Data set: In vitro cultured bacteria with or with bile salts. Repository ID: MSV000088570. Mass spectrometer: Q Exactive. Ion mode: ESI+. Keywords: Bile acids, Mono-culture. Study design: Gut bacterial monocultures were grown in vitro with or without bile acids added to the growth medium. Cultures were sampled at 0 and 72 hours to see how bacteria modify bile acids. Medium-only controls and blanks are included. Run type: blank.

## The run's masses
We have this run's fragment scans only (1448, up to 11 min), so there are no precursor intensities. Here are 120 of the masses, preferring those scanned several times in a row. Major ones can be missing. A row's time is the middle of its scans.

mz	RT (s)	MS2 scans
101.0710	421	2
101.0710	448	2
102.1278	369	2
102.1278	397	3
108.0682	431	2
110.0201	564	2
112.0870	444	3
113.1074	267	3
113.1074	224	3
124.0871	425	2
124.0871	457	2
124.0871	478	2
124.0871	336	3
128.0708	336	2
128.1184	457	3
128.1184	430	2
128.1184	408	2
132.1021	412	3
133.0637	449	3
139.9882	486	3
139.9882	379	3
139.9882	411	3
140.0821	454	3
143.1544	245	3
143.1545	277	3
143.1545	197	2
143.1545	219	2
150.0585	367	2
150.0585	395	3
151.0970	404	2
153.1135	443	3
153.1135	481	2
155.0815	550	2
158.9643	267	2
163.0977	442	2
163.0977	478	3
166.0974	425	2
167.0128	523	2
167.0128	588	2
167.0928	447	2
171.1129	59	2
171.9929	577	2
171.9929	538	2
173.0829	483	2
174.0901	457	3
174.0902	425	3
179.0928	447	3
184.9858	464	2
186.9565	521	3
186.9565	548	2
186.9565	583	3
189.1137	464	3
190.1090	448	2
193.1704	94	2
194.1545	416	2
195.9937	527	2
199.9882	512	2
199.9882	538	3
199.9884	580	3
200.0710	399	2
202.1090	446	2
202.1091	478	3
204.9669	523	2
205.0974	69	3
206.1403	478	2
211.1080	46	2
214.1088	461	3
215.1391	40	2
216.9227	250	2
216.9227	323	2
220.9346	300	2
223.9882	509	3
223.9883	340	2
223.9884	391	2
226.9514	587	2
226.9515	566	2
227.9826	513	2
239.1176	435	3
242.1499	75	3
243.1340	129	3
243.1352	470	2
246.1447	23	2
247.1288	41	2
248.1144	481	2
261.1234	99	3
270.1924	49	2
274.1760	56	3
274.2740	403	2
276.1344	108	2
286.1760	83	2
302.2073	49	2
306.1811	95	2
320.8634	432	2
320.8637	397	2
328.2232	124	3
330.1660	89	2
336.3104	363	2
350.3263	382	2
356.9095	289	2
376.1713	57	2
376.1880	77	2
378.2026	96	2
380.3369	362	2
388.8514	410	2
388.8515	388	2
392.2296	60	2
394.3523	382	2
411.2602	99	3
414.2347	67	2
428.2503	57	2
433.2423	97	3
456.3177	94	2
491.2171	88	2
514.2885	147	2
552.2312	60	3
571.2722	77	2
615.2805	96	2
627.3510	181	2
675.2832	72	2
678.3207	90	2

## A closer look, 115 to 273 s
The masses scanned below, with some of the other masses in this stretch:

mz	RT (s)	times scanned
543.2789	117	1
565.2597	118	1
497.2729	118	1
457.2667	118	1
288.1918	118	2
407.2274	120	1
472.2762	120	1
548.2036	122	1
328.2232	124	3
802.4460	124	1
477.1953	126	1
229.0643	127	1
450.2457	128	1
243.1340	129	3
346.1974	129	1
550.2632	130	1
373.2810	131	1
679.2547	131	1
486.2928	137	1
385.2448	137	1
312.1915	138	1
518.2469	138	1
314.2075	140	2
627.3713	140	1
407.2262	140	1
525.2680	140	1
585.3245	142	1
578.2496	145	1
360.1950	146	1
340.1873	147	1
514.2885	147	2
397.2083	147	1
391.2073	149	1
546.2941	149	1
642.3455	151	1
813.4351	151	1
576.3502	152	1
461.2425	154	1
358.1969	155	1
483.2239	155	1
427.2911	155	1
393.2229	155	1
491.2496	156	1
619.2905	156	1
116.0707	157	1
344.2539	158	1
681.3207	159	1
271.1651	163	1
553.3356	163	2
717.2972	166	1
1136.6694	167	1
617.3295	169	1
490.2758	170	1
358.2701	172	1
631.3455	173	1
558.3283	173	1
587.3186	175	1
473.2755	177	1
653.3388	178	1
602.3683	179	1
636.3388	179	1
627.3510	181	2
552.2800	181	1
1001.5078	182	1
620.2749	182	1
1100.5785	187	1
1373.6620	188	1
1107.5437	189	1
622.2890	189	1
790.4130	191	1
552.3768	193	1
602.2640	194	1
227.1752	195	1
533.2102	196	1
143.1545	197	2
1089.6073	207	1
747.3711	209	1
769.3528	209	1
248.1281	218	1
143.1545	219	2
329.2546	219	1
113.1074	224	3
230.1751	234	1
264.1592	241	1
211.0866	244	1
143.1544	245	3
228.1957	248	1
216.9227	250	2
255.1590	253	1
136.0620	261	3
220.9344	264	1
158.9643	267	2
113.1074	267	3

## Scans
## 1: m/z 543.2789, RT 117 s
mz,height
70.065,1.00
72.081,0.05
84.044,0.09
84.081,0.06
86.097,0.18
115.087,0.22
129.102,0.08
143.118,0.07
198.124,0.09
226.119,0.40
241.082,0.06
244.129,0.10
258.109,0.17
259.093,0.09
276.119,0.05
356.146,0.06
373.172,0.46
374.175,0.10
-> C23H39N6O9+; most likely C23H38N6O9 as [M+H]+. No structure assigned.
Peak assignments: m/z 70.065 C4H8N+ | m/z 72.081 C4H10N+ | m/z 84.044 C4H6NO+ | m/z 84.081 C5H10N+ | m/z 86.097 C5H12N+ | m/z 115.087 C5H11N2O+ | m/z 129.102 C6H13N2O+ | m/z 143.118 C7H15N2O+ | m/z 198.124 C9H16N3O2+ | m/z 226.119 C10H16N3O3+ | m/z 241.082 C10H13N2O5+ | m/z 244.129 C10H18N3O4+ | m/z 258.109 C10H16N3O5+ | m/z 259.093 C10H15N2O6+ | m/z 276.119 C10H18N3O6+ | m/z 356.146 C15H22N3O7+ (C8H17N3O2 lost) | m/z 373.172 C15H25N4O7+ (C8H14N2O2 lost)
Possible structures for C23H38N6O9 [M+H]+ (probability): CCC(C)C(NC(=O)CN)C(=O)N1CCCC1C(=O)NC(CCC(N)=O)C(=O)NC(CCC(=O)O)C(=O)O (in silico): 0.10 | CC(C)CC(NC(=O)CN)C(=O)N1CCCC1C(=O)NC(CCC(N)=O)C(=O)NC(CCC(=O)O)C(=O)O (in silico): 0.07 | not listed: 0.83

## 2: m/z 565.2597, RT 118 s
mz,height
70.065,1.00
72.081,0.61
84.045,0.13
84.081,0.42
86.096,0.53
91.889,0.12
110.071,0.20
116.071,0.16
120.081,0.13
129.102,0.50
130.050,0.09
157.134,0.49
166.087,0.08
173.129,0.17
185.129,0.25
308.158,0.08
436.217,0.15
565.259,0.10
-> Appears at about the same time as scan 1, and together they fit one molecule, C23H38N6O9, as [M+H]+ there and [M+Na]+ here. That would make the ion C23H38N6NaO9+.
Peak assignments: m/z 70.065 C4H8N+ | m/z 72.081 C4H10N+ | m/z 84.045 C4H6NO+ | m/z 84.081 C5H10N+ | m/z 86.096 C5H12N+ | m/z 110.071 C5H8N3+ | m/z 116.071 C5H10NO2+ | m/z 120.081 C8H10N+ | m/z 129.102 C6H13N2O+ | m/z 130.050 C5H8NO3+ | m/z 157.134 C8H17N2O+ | m/z 166.087 C9H12NO2+ | m/z 173.129 C8H17N2O2+ | m/z 185.129 C9H17N2O2+ | m/z 436.217 C18H31N5NaO6+ (C5H7NO3 lost) | m/z 565.259 C23H38N6NaO9+ precursor

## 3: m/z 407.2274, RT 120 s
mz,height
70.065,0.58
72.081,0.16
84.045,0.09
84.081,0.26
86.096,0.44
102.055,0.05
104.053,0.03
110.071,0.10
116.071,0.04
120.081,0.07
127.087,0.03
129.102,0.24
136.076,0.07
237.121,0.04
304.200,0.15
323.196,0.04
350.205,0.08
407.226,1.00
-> Small ions: 136.076 C8H10NO+, 129.102 C6H13N2O+, 127.087 C6H11N2O+, 120.081 C8H10N+, 116.071 C5H10NO2+, 110.071 C5H8N3+, 102.055 C4H8NO2+, 86.096 C5H12N+, 84.081 C5H10N+, 84.045 C4H6NO+, 72.081 C4H10N+, 70.065 C4H8N+.

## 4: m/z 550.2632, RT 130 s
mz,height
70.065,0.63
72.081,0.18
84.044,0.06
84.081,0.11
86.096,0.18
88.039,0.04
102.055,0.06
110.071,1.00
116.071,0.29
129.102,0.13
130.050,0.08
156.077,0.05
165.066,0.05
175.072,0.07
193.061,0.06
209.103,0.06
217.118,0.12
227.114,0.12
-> Small ions: 130.050 C5H8NO3+, 129.102 C6H13N2O+, 116.071 C5H10NO2+, 110.071 C5H8N3+, 102.055 C4H8NO2+, 86.096 C5H12N+, 84.081 C5H10N+, 84.044 C4H6NO+, 72.081 C4H10N+, 70.065 C4H8N+.

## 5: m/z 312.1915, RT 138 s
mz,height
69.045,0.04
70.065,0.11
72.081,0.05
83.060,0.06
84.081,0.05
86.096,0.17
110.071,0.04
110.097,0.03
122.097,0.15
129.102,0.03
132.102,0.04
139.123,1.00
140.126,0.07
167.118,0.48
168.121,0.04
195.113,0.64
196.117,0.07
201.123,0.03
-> Ranked ion formulas (unconfirmed): C15H26N3O4+, score 0.66. Top candidate: [M+H]+ of C15H25N3O4. Assuming C15H26N3O4+: fragments: 195.113 C10H15N2O2+, 167.118 C9H15N2O+, 139.123 C8H15N2+, 122.097 C8H12N+, 86.096 C5H12N+, 84.081 C5H10N+, 83.060 C4H7N2+, 72.081 C4H10N+, 70.065 C4H8N+.

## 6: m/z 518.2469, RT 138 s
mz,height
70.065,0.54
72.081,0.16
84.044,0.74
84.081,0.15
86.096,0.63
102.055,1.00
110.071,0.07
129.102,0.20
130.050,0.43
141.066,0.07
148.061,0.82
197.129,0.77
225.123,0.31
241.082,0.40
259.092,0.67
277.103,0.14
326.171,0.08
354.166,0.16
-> C21H36N5O10+; most likely C21H32N4O10 as [M+NH4]+. No structure assigned.
Peak assignments: m/z 70.065 C4H8N+ | m/z 72.081 C4H10N+ | m/z 84.044 C4H6NO+ | m/z 84.081 C5H10N+ | m/z 86.096 C5H12N+ | m/z 102.055 C4H8NO2+ | m/z 110.071 C5H8N3+ | m/z 129.102 C6H13N2O+ | m/z 130.050 C5H8NO3+ | m/z 141.066 C6H9N2O2+ | m/z 148.061 C5H10NO4+ | m/z 197.129 C10H17N2O2+ | m/z 225.123 C11H17N2O3+ | m/z 241.082 C10H13N2O5+ | m/z 259.092 C10H15N2O6+ | m/z 277.103 C10H17N2O7+ | m/z 326.171 C15H24N3O5+ (C6H12N2O5 lost) | m/z 354.166 C16H24N3O6+ (C5H12N2O4 lost)
Possible structures for C21H32N4O10 [M+NH4]+ (probability): CC(C)CC(NC(=O)C1CCC(=O)N1)C(=O)NC(CCC(=O)O)C(=O)NC(CCC(=O)O)C(=O)O (in silico): 0.13 | CCC(C)C(NC(=O)C1CCC(=O)N1)C(=O)NC(CCC(=O)O)C(=O)NC(CCC(=O)O)C(=O)O (in silico): 0.07 | not listed: 0.80

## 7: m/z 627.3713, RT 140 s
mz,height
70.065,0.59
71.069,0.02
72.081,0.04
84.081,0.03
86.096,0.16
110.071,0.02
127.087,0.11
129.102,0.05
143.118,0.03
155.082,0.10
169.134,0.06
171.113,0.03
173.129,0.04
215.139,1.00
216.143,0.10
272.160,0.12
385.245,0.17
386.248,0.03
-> C29H51N6O9+; most likely C29H50N6O9 as [M+H]+. No structure assigned.
Peak assignments: m/z 70.065 C4H8N+ | m/z 72.081 C4H10N+ | m/z 86.096 C5H12N+ | m/z 127.087 C6H11N2O+ | m/z 129.102 C6H13N2O+ | m/z 155.082 C7H11N2O2+ | m/z 169.134 C9H17N2O+ | m/z 215.139 C10H19N2O3+ | m/z 272.160 C12H22N3O4+

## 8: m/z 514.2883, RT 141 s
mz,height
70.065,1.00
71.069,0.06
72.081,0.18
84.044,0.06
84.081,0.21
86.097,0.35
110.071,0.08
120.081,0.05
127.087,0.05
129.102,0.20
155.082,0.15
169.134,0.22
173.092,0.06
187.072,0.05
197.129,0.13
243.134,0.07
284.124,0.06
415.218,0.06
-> C23H40N5O8+; most likely C23H39N5O8 as [M+H]+. No structure assigned.
Peak assignments: m/z 70.065 C4H8N+ | m/z 72.081 C4H10N+ | m/z 84.044 C4H6NO+ | m/z 84.081 C5H10N+ | m/z 86.097 C5H12N+ | m/z 110.071 C5H8N3+ | m/z 120.081 C8H10N+ | m/z 127.087 C6H11N2O+ | m/z 129.102 C6H13N2O+ | m/z 155.082 C7H11N2O2+ | m/z 169.134 C9H17N2O+ | m/z 173.092 C7H13N2O3+ | m/z 187.072 C7H11N2O4+ | m/z 197.129 C10H17N2O2+ | m/z 243.134 C11H19N2O4+ | m/z 284.124 C12H18N3O5+ | m/z 415.218 C18H31N4O7+ (C5H9NO lost)
Possible structures for C23H39N5O8 [M+H]+ (probability): CC(C)CC(NC(=O)C(CCC(=O)O)NC(=O)CNC(=O)C1CCCN1C(=O)C(N)C(C)C)C(=O)O (in silico): 0.09 | CCC(C)C(NC(=O)C(CCC(=O)O)NC(=O)CNC(=O)C1CCCN1C(=O)C(N)C(C)C)C(=O)O (in silico): 0.04 | not listed: 0.87

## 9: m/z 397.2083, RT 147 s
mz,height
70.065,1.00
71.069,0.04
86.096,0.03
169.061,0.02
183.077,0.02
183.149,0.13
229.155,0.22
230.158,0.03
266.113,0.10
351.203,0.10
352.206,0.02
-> C18H29N4O6+; most likely C18H28N4O6 as [M+H]+. No structure assigned. Likely class: Polypeptides.
Peak assignments: m/z 70.065 C4H8N+ | m/z 183.149 C10H19N2O+ | m/z 229.155 C11H21N2O3+ (C7H8N2O3 lost) | m/z 266.113 C12H16N3O4+ (C6H13NO2 lost) | m/z 351.203 C17H27N4O4+ (CH2O2 lost)
Possible structures for C18H28N4O6 [M+H]+ (probability): CCC(C)C(NC(=O)C1CCCN1C(=O)CNC(=O)C1CCC(=O)N1)C(=O)O (in silico): 0.11 | CC(C)CC(NC(=O)C1CCCN1C(=O)CNC(=O)C1CCC(=O)N1)C(=O)O (in silico): 0.03 | not listed: 0.86

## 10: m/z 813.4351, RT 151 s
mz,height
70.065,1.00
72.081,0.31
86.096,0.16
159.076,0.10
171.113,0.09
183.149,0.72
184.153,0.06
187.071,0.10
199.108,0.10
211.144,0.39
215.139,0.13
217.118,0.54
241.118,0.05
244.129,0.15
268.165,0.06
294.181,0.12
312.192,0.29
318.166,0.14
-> C36H61N8O13+; most likely C36H60N8O13 as [M+H]+. No structure assigned.
Peak assignments: m/z 70.065 C4H8N+ | m/z 72.081 C4H10N+ | m/z 86.096 C5H12N+ | m/z 159.076 C6H11N2O3+ | m/z 171.113 C8H15N2O2+ | m/z 183.149 C10H19N2O+ | m/z 187.071 C7H11N2O4+ | m/z 199.108 C9H15N2O3+ | m/z 211.144 C11H19N2O2+ | m/z 215.139 C10H19N2O3+ | m/z 217.118 C9H17N2O4+ | m/z 241.118 C11H17N2O4+ | m/z 244.129 C10H18N3O4+ | m/z 268.165 C13H22N3O3+ | m/z 294.181 C15H24N3O3+ | m/z 312.192 C15H26N3O4+ | m/z 318.166 C13H24N3O6+

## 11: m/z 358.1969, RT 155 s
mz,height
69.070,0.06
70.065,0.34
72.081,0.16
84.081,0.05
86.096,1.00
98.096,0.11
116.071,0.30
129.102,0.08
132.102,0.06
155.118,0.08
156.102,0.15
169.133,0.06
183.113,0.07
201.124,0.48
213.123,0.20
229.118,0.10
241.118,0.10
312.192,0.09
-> C16H28N3O6+; most likely C16H27N3O6 as [M+H]+. No structure assigned.
Peak assignments: m/z 69.070 C5H9+ | m/z 70.065 C4H8N+ | m/z 72.081 C4H10N+ | m/z 84.081 C5H10N+ | m/z 86.096 C5H12N+ | m/z 98.096 C6H12N+ | m/z 116.071 C5H10NO2+ | m/z 129.102 C6H13N2O+ | m/z 132.102 C6H14NO2+ | m/z 155.118 C8H15N2O+ | m/z 156.102 C8H14NO2+ | m/z 169.133 C9H17N2O+ (C7H11NO5 lost) | m/z 183.113 C9H15N2O2+ (C7H13NO4 lost) | m/z 201.124 C9H17N2O3+ (C7H11NO3 lost) | m/z 213.123 C10H17N2O3+ (C6H11NO3 lost) | m/z 229.118 C10H17N2O4+ (C6H11NO2 lost) | m/z 241.118 C11H17N2O4+ (C5H11NO2 lost) | m/z 312.192 C15H26N3O4+ (CH2O2 lost)

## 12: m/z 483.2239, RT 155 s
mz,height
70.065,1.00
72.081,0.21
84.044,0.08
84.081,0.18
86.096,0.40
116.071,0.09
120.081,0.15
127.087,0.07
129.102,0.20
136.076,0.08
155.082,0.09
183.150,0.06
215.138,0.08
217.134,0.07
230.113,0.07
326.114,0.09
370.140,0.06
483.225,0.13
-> C20H36N4NaO6S+; most likely C20H36N4O6S as [M+Na]+. No structure assigned. This ion alone may not settle the call.
Peak assignments: m/z 70.065 C4H8N+ | m/z 72.081 C4H10N+ | m/z 84.044 C4H6NO+ | m/z 84.081 C5H10N+ | m/z 86.096 C5H12N+ | m/z 116.071 C5H10NO2+ | m/z 120.081 C8H10N+ | m/z 127.087 C6H11N2O+ | m/z 129.102 C6H13N2O+ | m/z 136.076 C8H10NO+ | m/z 155.082 C7H11N2O2+ | m/z 183.150 C10H19N2O+ | m/z 215.138 C10H19N2O3+ | m/z 217.134 C13H17N2O+ | m/z 230.113 C9H16N3O4+ | m/z 326.114 C12H21N3NaO4S+ (C8H15NO2 lost) | m/z 370.140 C14H25N3NaO5S+ (C6H11NO lost) | m/z 483.225 C20H36N4NaO6S+ precursor

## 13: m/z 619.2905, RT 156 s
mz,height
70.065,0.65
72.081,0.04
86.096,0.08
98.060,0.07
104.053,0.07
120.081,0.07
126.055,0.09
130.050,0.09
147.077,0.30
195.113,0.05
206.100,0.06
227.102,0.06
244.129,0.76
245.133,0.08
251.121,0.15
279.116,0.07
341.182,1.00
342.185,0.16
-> C29H43N6O7S+; most likely C29H42N6O7S as [M+H]+. No structure assigned.
Peak assignments: m/z 70.065 C4H8N+ | m/z 72.081 C4H10N+ | m/z 86.096 C5H12N+ | m/z 98.060 C5H8NO+ | m/z 104.053 C4H10NS+ | m/z 120.081 C8H10N+ | m/z 126.055 C6H8NO2+ | m/z 130.050 C5H8NO3+ | m/z 147.077 C5H11N2O3+ | m/z 195.113 C10H15N2O2+ | m/z 206.100 C12H16NS+ | m/z 227.102 C10H15N2O4+ | m/z 244.129 C10H18N3O4+ | m/z 251.121 C13H19N2OS+ | m/z 341.182 C15H25N4O5+
Possible structures for C29H42N6O7S [M+H]+ (probability): CSCCC(N)C(=O)NC(Cc1ccccc1)C(=O)N1CCCC1C(=O)N1CCCC1C(=O)NC(CCC(N)=O)C(=O)O (in silico): 0.23 | not listed: 0.77

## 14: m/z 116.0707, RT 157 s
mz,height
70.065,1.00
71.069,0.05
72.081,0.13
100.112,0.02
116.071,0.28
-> The ion is C5H10NO2+. Likely class: Carboxylic acids and derivatives. Possibly formed in the source.
Peak assignments: m/z 70.065 C4H8N+ (CH2O2 lost) | m/z 72.081 C4H10N+ (CO2 lost) | m/z 116.071 C5H10NO2+ precursor

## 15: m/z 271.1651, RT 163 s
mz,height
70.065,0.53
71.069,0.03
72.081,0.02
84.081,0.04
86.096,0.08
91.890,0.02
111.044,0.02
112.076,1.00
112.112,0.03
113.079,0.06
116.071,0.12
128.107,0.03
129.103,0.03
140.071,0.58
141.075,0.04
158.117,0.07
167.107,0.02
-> C13H23N2O4+; most likely C13H22N2O4 as [M+H]+. No structure assigned.
Peak assignments: m/z 70.065 C4H8N+ | m/z 86.096 C5H12N+ (C8H11NO4 lost) | m/z 112.076 C6H10NO+ (C7H13NO3 lost) | m/z 116.071 C5H10NO2+ (C8H13NO2 lost) | m/z 140.071 C7H10NO2+ (C6H13NO2 lost) | m/z 158.117 C8H16NO2+ (C5H7NO2 lost)

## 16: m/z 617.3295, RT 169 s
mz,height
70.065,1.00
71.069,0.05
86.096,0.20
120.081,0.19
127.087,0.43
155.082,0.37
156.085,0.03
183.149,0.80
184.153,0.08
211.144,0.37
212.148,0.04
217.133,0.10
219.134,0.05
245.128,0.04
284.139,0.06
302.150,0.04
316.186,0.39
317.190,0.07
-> The ion is C30H45N6O8+.
Peak assignments: m/z 70.065 C4H8N+ | m/z 86.096 C5H12N+ | m/z 120.081 C8H10N+ | m/z 127.087 C6H11N2O+ | m/z 155.082 C7H11N2O2+ | m/z 183.149 C10H19N2O+ | m/z 211.144 C11H19N2O2+ | m/z 217.133 C13H17N2O+ | m/z 219.134 C9H19N2O4+ | m/z 284.139 C16H18N3O2+ | m/z 316.186 C14H26N3O5+

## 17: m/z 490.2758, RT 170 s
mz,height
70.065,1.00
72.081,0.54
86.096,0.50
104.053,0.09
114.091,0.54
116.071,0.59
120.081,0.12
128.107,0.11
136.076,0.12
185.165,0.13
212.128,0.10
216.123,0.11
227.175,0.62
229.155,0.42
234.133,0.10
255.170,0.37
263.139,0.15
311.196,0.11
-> C22H40N3O9+; most likely C22H39N3O9 as [M+H]+. No structure assigned.
Peak assignments: m/z 70.065 C4H8N+ | m/z 72.081 C4H10N+ | m/z 86.096 C5H12N+ | m/z 114.091 C6H12NO+ | m/z 116.071 C5H10NO2+ | m/z 120.081 C8H10N+ | m/z 128.107 C7H14NO+ | m/z 136.076 C8H10NO+ | m/z 185.165 C10H21N2O+ | m/z 212.128 C11H18NO3+ | m/z 216.123 C10H18NO4+ | m/z 227.175 C12H23N2O2+ | m/z 229.155 C11H21N2O3+ | m/z 234.133 C10H20NO5+ | m/z 255.170 C13H23N2O3+ | m/z 263.139 C14H19N2O3+ | m/z 311.196 C16H27N2O4+ (C6H13NO5 lost)

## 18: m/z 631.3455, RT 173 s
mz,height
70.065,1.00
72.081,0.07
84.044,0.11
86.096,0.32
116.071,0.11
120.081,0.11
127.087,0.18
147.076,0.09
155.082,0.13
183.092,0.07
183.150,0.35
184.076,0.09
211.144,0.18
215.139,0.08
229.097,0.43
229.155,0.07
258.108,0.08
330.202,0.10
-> The ion is C31H47N6O8+.
Peak assignments: m/z 70.065 C4H8N+ | m/z 72.081 C4H10N+ | m/z 84.044 C4H6NO+ | m/z 86.096 C5H12N+ | m/z 116.071 C5H10NO2+ | m/z 120.081 C8H10N+ | m/z 127.087 C6H11N2O+ | m/z 147.076 C5H11N2O3+ | m/z 155.082 C7H11N2O2+ | m/z 183.092 C12H11N2+ | m/z 183.150 C10H19N2O+ | m/z 184.076 C12H10NO+ | m/z 211.144 C11H19N2O2+ | m/z 215.139 C10H19N2O3+ | m/z 229.097 C13H13N2O2+ | m/z 229.155 C11H21N2O3+ | m/z 258.108 C10H16N3O5+ | m/z 330.202 C15H28N3O5+

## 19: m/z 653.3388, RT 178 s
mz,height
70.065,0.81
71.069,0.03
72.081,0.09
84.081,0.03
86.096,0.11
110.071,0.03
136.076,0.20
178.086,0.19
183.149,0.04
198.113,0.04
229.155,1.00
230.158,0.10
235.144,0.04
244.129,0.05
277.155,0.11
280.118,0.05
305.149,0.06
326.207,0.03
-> The ion is C31H49N4O11+.
Peak assignments: m/z 70.065 C4H8N+ | m/z 72.081 C4H10N+ | m/z 86.096 C5H12N+ | m/z 136.076 C8H10NO+ | m/z 178.086 C10H12NO2+ | m/z 229.155 C11H21N2O3+ | m/z 244.129 C10H18N3O4+ | m/z 277.155 C15H21N2O3+ | m/z 280.118 C14H18NO5+ | m/z 305.149 C16H21N2O4+

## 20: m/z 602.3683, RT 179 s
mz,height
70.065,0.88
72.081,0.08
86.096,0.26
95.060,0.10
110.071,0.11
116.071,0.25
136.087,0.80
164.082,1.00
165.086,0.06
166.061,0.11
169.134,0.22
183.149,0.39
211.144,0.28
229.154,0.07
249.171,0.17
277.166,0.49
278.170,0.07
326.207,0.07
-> Small ions: 169.134 C9H17N2O+, 136.087 C7H10N3+, 116.071 C5H10NO2+, 110.071 C5H8N3+, 95.060 C5H7N2+, 86.096 C5H12N+, 72.081 C4H10N+, 70.065 C4H8N+.

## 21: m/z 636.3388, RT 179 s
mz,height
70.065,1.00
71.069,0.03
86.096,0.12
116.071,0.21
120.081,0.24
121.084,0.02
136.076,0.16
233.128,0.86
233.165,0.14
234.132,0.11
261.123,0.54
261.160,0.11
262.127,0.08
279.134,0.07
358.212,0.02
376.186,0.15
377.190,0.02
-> C34H46N5O7+; most likely C34H45N5O7 as [M+H]+. No structure assigned.
Peak assignments: m/z 70.065 C4H8N+ | m/z 86.096 C5H12N+ | m/z 116.071 C5H10NO2+ | m/z 120.081 C8H10N+ | m/z 136.076 C8H10NO+ | m/z 233.128 C13H17N2O2+ | m/z 233.165 C14H21N2O+ | m/z 261.123 C14H17N2O3+ | m/z 261.160 C15H21N2O2+ | m/z 279.134 C14H19N2O4+ | m/z 376.186 C19H26N3O5+
Possible structures for C34H45N5O7 [M+H]+ (probability): CCC(C)C(NC(=O)C(N)Cc1ccccc1)C(=O)N1CCCC1C(=O)NC(Cc1ccc(O)cc1)C(=O)N1CCCC1C(=O)O (in silico): 0.07 | CC(C)CC(NC(=O)C(N)Cc1ccccc1)C(=O)N1CCCC1C(=O)NC(Cc1ccc(O)cc1)C(=O)N1CCCC1C(=O)O (in silico): 0.03 | not listed: 0.90

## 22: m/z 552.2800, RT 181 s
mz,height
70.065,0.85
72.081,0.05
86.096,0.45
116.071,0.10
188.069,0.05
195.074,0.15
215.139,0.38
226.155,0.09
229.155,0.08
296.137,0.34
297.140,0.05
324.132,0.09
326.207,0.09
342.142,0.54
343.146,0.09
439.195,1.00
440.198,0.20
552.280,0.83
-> C27H39N5NaO6+; most likely C27H39N5O6 as [M+Na]+. No structure assigned.
Peak assignments: m/z 70.065 C4H8N+ | m/z 72.081 C4H10N+ | m/z 86.096 C5H12N+ | m/z 116.071 C5H10NO2+ | m/z 188.069 C9H11NNaO2+ | m/z 195.074 C7H12N2NaO3+ | m/z 215.139 C10H19N2O3+ | m/z 226.155 C11H20N3O2+ | m/z 229.155 C11H21N2O3+ | m/z 296.137 C15H19N3NaO2+ | m/z 324.132 C16H19N3NaO3+ | m/z 326.207 C16H28N3O4+ | m/z 342.142 C16H21N3NaO4+ | m/z 439.195 C21H28N4NaO5+ (C6H11NO lost) | m/z 552.280 C27H39N5NaO6+ precursor
Possible structures for C27H39N5O6 [M+Na]+ (probability): CCC(C)C(NC(=O)C1CCCN1C(=O)C(Cc1ccccc1)NC(=O)CNC(=O)C1CCCN1)C(=O)O (in silico): 0.07 | CCC(C)C(NC(=O)C1CCCN1C(=O)C(Cc1ccccc1)NC(=O)C1CCCN1C(=O)CN)C(=O)O: 0.04 | CC(C)CC(NC(=O)C1CCCN1C(=O)C(Cc1ccccc1)NC(=O)CNC(=O)C1CCCN1)C(=O)O (in silico): 0.03 | not listed: 0.86

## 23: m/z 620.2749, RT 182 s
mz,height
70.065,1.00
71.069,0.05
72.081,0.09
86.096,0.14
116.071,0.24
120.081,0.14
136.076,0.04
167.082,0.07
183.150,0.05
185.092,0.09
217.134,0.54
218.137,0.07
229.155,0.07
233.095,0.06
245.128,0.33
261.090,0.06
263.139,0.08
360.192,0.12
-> C29H42N5O8S+; most likely C29H41N5O8S as [M+H]+. No structure assigned. Likely class: Polypeptides.
Peak assignments: m/z 70.065 C4H8N+ | m/z 72.081 C4H10N+ | m/z 86.096 C5H12N+ | m/z 116.071 C5H10NO2+ | m/z 120.081 C8H10N+ | m/z 136.076 C8H10NO+ | m/z 167.082 C8H11N2O2+ | m/z 183.150 C10H19N2O+ | m/z 185.092 C8H13N2O3+ | m/z 217.134 C13H17N2O+ | m/z 229.155 C11H21N2O3+ | m/z 245.128 C14H17N2O2+ | m/z 261.090 C10H17N2O4S+ | m/z 263.139 C14H19N2O3+
Possible structures for C29H41N5O8S [M+H]+ (probability): CSCCC(NC(=O)C(N)CCC(=O)O)C(=O)N1CCCC1C(=O)NC(Cc1ccccc1)C(=O)N1CCCC1C(=O)O (in silico): 0.23 | not listed: 0.77

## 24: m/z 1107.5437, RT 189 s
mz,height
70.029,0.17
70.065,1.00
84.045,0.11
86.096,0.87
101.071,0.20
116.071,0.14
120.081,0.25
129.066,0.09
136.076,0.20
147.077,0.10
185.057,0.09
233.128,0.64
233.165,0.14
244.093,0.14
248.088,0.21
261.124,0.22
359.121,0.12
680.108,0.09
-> Small ions: 147.077 C5H11N2O3+, 136.076 C8H10NO+, 129.066 C5H9N2O2+, 120.081 C8H10N+, 116.071 C5H10NO2+, 101.071 C4H9N2O+, 86.096 C5H12N+, 84.045 C4H6NO+, 70.065 C4H8N+, 70.029 C3H4NO+.

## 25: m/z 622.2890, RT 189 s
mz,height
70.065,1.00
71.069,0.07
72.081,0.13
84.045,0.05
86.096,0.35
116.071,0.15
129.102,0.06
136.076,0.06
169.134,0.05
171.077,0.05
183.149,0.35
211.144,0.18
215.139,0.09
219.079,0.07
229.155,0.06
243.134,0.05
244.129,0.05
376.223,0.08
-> Small ions: 171.077 C7H11N2O3+, 136.076 C8H10NO+, 129.102 C6H13N2O+, 116.071 C5H10NO2+, 86.096 C5H12N+, 84.045 C4H6NO+, 72.081 C4H10N+, 70.065 C4H8N+.

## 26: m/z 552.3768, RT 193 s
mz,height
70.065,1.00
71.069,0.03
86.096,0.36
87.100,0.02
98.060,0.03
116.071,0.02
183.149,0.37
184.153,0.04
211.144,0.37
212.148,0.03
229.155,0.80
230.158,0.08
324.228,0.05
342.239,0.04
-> C28H50N5O6+; most likely C28H49N5O6 as [M+H]+. No structure assigned.
Peak assignments: m/z 70.065 C4H8N+ | m/z 86.096 C5H12N+ | m/z 183.149 C10H19N2O+ | m/z 211.144 C11H19N2O2+ | m/z 229.155 C11H21N2O3+ | m/z 324.228 C17H30N3O3+
Possible structures for C28H49N5O6 [M+H]+ (probability): CC(C)CC(N)C(=O)N1CCCC1C(=O)NC(CC(C)C)C(=O)N1CCCC1C(=O)NC(CC(C)C)C(=O)O: 0.22 | CCC(C)C(N)C(=O)N1CCCC1C(=O)NC(C(=O)N1CCCC1C(=O)NC(C(=O)O)C(C)CC)C(C)CC (in silico): 0.14 | not listed: 0.64

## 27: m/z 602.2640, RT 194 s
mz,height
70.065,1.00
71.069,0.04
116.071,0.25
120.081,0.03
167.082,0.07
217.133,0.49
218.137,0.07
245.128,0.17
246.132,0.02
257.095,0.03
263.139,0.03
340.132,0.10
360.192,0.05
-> C29H40N5O7S+; most likely C29H39N5O7S as [M+H]+. No structure assigned.
Peak assignments: m/z 70.065 C4H8N+ | m/z 116.071 C5H10NO2+ | m/z 167.082 C8H11N2O2+ | m/z 217.133 C13H17N2O+ | m/z 245.128 C14H17N2O2+ | m/z 340.132 C15H22N3O4S+
Possible structures for C29H39N5O7S [M+H]+ (probability): CSCCC(NC(=O)C1CCC(=O)N1)C(=O)N1CCCC1C(=O)NC(Cc1ccccc1)C(=O)N1CCCC1C(=O)O (in silico): 0.21 | not listed: 0.79

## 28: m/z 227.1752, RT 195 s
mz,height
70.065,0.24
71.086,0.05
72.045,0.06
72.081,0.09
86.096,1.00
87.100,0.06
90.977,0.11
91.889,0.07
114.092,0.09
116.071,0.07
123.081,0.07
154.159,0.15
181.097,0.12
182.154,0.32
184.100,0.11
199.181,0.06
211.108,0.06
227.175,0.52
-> C12H23N2O2+; most likely C12H22N2O2 as [M+H]+. No structure assigned. A better scan would help confirm this.
Peak assignments: m/z 70.065 C4H8N+ (C8H15NO2 lost) | m/z 71.086 C5H11+ (C7H12N2O2 lost) | m/z 72.045 C3H6NO+ (C9H17NO lost) | m/z 72.081 C4H10N+ (C8H13NO2 lost) | m/z 86.096 C5H12N+ (C7H11NO2 lost) | m/z 114.092 C6H12NO+ (C6H11NO lost) | m/z 116.071 C5H10NO2+ (C7H13N lost) | m/z 123.081 C8H11O+ (C4H12N2O lost) | m/z 154.159 C10H20N+ (C2H3NO2 lost) | m/z 182.154 C11H20NO+ (CH3NO lost) | m/z 199.181 C11H23N2O+ (CO lost) | m/z 227.175 C12H23N2O2+ precursor
Possible structures for C12H22N2O2 [M+H]+ (probability): Cyclo(L-leucyl-leucyl), CC(C)CC1NC(=O)C(CC(C)C)NC1=O: 0.46 | Cyclo-(Leu-Ile), CCC(C)C1N=C(O)C(CC(C)C)N=C1O: 0.04 | not listed: 0.50

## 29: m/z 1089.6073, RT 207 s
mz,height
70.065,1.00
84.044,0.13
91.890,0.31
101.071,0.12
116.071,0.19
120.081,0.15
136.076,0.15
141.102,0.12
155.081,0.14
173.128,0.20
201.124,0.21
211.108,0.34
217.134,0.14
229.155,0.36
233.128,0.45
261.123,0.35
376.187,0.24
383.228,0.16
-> Small ions: 173.128 C8H17N2O2+, 155.081 C7H11N2O2+, 141.102 C7H13N2O+, 136.076 C8H10NO+, 120.081 C8H10N+, 116.071 C5H10NO2+, 101.071 C4H9N2O+, 84.044 C4H6NO+, 70.065 C4H8N+.

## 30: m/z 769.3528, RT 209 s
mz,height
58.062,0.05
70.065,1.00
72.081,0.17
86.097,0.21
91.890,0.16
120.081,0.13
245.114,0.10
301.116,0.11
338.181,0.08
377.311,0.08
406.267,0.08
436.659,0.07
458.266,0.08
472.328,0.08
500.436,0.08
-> C39H50N6NaO9+; most likely C39H50N6O9 as [M+Na]+. No structure assigned. This ion alone may not settle the call.
Peak assignments: m/z 70.065 C4H8N+ | m/z 72.081 C4H10N+ | m/z 86.097 C5H12N+ | m/z 120.081 C8H10N+ | m/z 245.114 C10H17N2O5+ | m/z 301.116 C14H18N2NaO4+

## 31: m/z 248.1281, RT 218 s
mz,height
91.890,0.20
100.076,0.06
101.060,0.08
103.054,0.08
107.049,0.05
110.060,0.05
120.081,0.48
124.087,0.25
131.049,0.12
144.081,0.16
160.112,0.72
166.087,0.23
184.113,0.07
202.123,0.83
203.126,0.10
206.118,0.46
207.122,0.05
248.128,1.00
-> C14H18NO3+; most likely C14H17NO3 as [M+H]+. No structure assigned.
Peak assignments: m/z 100.076 C5H10NO+ (C9H8O2 lost) | m/z 101.060 C5H9O2+ (C9H9NO lost) | m/z 103.054 C8H7+ (C6H11NO3 lost) | m/z 107.049 C7H7O+ (C7H11NO2 lost) | m/z 110.060 C6H8NO+ (C8H10O2 lost) | m/z 120.081 C8H10N+ (C6H8O3 lost) | m/z 131.049 C9H7O+ (C5H11NO2 lost) | m/z 144.081 C10H10N+ (C4H8O3 lost) | m/z 160.112 C11H14N+ (C3H4O3 lost) | m/z 166.087 C9H12NO2+ (C5H6O lost) | m/z 184.113 C13H14N+ (CH2O2 + H2O lost) | m/z 202.123 C13H16NO+ (CH2O2 lost) | m/z 206.118 C12H16NO2+ (C2H2O lost) | m/z 248.128 C14H18NO3+ precursor
Possible structures for C14H17NO3 [M+H]+ (probability): 2-(4-oxopent-2-en-2-ylamino)-3-phenylpropanoic acid, CC(=O)C=C(C)NC(Cc1ccccc1)C(=O)O: 0.16 | not listed: 0.84

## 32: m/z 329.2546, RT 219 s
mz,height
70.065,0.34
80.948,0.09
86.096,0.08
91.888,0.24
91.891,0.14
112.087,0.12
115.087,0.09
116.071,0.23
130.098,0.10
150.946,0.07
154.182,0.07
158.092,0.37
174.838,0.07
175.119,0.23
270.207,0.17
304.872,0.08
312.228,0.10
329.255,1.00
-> C16H33N4O3+; most likely C16H32N4O3 as [M+H]+. No structure assigned. Likely class: Carboxylic acids and derivatives.
Peak assignments: m/z 70.065 C4H8N+ | m/z 86.096 C5H12N+ | m/z 112.087 C5H10N3+ | m/z 115.087 C5H11N2O+ | m/z 116.071 C5H10NO2+ | m/z 130.098 C5H12N3O+ (C11H21NO2 lost) | m/z 158.092 C6H12N3O2+ (C10H21NO lost) | m/z 175.119 C6H15N4O2+ (C10H18O lost) | m/z 270.207 C15H28NO3+ (CH5N3 lost) | m/z 312.228 C16H30N3O3+ (NH3 lost) | m/z 329.255 C16H33N4O3+ precursor

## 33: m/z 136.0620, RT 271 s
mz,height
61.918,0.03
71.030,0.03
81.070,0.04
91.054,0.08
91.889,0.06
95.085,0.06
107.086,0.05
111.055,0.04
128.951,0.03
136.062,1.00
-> Ion formula probably C5H6N5+. A better scan would help confirm this.

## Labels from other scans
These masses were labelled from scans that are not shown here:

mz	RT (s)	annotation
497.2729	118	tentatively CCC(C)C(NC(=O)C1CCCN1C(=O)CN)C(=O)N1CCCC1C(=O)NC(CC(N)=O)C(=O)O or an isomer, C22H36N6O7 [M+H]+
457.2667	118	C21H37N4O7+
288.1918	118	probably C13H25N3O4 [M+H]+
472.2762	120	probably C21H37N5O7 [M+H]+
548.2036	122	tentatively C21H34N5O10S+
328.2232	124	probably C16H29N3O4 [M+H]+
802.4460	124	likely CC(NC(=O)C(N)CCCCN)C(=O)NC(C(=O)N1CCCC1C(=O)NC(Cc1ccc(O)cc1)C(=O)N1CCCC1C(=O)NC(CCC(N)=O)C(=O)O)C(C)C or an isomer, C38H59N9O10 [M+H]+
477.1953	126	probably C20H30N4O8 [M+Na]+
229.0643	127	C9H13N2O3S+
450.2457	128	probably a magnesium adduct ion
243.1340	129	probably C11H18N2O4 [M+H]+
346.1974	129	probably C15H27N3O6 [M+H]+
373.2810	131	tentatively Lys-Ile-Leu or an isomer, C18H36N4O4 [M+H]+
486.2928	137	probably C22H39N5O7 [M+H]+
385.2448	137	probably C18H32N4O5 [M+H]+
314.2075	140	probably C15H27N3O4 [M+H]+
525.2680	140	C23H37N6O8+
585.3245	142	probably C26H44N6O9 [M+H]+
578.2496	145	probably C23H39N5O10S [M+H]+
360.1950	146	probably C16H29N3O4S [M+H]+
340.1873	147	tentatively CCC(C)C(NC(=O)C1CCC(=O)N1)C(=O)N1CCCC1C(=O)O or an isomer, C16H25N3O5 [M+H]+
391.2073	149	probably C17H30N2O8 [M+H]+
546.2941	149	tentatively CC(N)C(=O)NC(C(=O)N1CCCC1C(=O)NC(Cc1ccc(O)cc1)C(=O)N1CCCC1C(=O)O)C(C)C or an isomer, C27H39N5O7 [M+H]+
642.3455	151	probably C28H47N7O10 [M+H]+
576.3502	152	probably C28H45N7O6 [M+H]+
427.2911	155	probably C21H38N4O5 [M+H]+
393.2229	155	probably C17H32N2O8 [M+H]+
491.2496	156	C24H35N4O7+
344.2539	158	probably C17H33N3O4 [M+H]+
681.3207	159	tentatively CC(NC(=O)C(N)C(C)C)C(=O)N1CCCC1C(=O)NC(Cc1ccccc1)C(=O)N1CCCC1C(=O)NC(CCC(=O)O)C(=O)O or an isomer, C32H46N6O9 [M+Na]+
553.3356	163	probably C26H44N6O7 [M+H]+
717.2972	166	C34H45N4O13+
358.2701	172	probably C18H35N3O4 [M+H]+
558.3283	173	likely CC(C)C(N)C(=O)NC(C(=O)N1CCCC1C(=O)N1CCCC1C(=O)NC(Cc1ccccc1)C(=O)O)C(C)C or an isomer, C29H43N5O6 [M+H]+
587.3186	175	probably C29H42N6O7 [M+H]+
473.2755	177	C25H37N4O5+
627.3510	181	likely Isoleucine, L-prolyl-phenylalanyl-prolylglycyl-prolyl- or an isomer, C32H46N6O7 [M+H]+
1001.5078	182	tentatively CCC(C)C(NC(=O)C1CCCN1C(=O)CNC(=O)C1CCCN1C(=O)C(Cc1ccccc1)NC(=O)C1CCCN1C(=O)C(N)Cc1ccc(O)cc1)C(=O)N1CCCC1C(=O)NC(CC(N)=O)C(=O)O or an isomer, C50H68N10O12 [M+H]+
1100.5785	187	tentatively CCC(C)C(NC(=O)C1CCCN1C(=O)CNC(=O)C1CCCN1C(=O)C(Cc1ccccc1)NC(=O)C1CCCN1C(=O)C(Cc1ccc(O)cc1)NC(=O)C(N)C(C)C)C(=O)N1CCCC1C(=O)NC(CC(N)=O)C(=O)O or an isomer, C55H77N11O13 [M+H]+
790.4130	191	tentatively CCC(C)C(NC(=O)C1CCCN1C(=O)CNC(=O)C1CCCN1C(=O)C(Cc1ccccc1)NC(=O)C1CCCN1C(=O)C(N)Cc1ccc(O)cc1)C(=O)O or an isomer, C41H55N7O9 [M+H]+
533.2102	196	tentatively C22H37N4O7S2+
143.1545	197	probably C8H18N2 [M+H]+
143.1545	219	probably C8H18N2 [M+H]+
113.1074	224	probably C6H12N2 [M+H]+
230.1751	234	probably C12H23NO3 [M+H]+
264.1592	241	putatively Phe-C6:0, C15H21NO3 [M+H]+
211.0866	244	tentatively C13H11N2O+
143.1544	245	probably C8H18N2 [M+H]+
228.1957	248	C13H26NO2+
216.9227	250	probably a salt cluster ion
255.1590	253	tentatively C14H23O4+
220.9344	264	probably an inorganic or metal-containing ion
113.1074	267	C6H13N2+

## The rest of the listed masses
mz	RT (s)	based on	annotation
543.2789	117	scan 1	probably C23H38N6O9 [M+H]+
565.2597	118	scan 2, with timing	probably [M+Na]+ of the molecule that gives 543.2789 (C23H38N6O9)
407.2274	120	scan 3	unassigned
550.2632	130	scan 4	unassigned
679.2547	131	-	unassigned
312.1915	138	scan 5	unassigned
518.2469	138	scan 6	probably C21H32N4O10 [M+NH4]+
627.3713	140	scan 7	probably C29H50N6O9 [M+H]+
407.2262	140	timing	probably [M+Na]+ of the molecule that gives 385.2448 (C18H32N4O5)
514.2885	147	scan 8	probably C23H39N5O8 [M+H]+
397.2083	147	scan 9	probably C18H28N4O6 [M+H]+
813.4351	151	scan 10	probably C36H60N8O13 [M+H]+
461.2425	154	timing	probably [M+H]+ of the molecule that gives 483.2239 (C20H36N4O6S)
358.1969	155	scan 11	probably C16H27N3O6 [M+H]+
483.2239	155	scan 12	probably C20H36N4O6S [M+Na]+
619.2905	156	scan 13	probably C29H42N6O7S [M+H]+
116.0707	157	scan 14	C5H10NO2+
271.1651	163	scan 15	probably C13H22N2O4 [M+H]+
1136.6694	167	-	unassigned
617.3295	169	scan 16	C30H45N6O8+
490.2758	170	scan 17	probably C22H39N3O9 [M+H]+
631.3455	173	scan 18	C31H47N6O8+
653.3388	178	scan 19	C31H49N4O11+
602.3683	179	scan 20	unassigned
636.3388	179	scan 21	probably C34H45N5O7 [M+H]+
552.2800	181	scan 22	probably C27H39N5O6 [M+Na]+
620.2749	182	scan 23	probably C29H41N5O8S [M+H]+
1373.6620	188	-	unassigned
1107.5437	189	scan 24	unassigned
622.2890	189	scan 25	unassigned
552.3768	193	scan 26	probably C28H49N5O6 [M+H]+
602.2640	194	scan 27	probably C29H39N5O7S [M+H]+
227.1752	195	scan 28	probably C12H22N2O2 [M+H]+
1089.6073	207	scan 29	unassigned
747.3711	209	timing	probably [M+H]+ of the molecule that gives 769.3528 (C39H50N6O9)
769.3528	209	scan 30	probably C39H50N6O9 [M+Na]+
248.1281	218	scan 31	probably C14H17NO3 [M+H]+
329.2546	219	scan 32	probably C16H32N4O3 [M+H]+
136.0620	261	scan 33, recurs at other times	tentatively C5H6N5+ (perhaps background, or a peak's tail)
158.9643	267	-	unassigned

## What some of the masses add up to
- At 117 s, 2 masses probably come from one molecule, C23H38N6O9: 543.2789 [M+H]+ and 565.2597 [M+Na]+.
- At 137 s, 2 masses probably come from one molecule, C18H32N4O5: 385.2448 [M+H]+ and 407.2262 [M+Na]+.
- At 155 s, 2 masses probably come from one molecule, C20H36N4O6S: 483.2239 [M+Na]+ and 461.2425 [M+H]+.
- At 209 s, 2 masses probably come from one molecule, C39H50N6O9: 769.3528 [M+Na]+ and 747.3711 [M+H]+.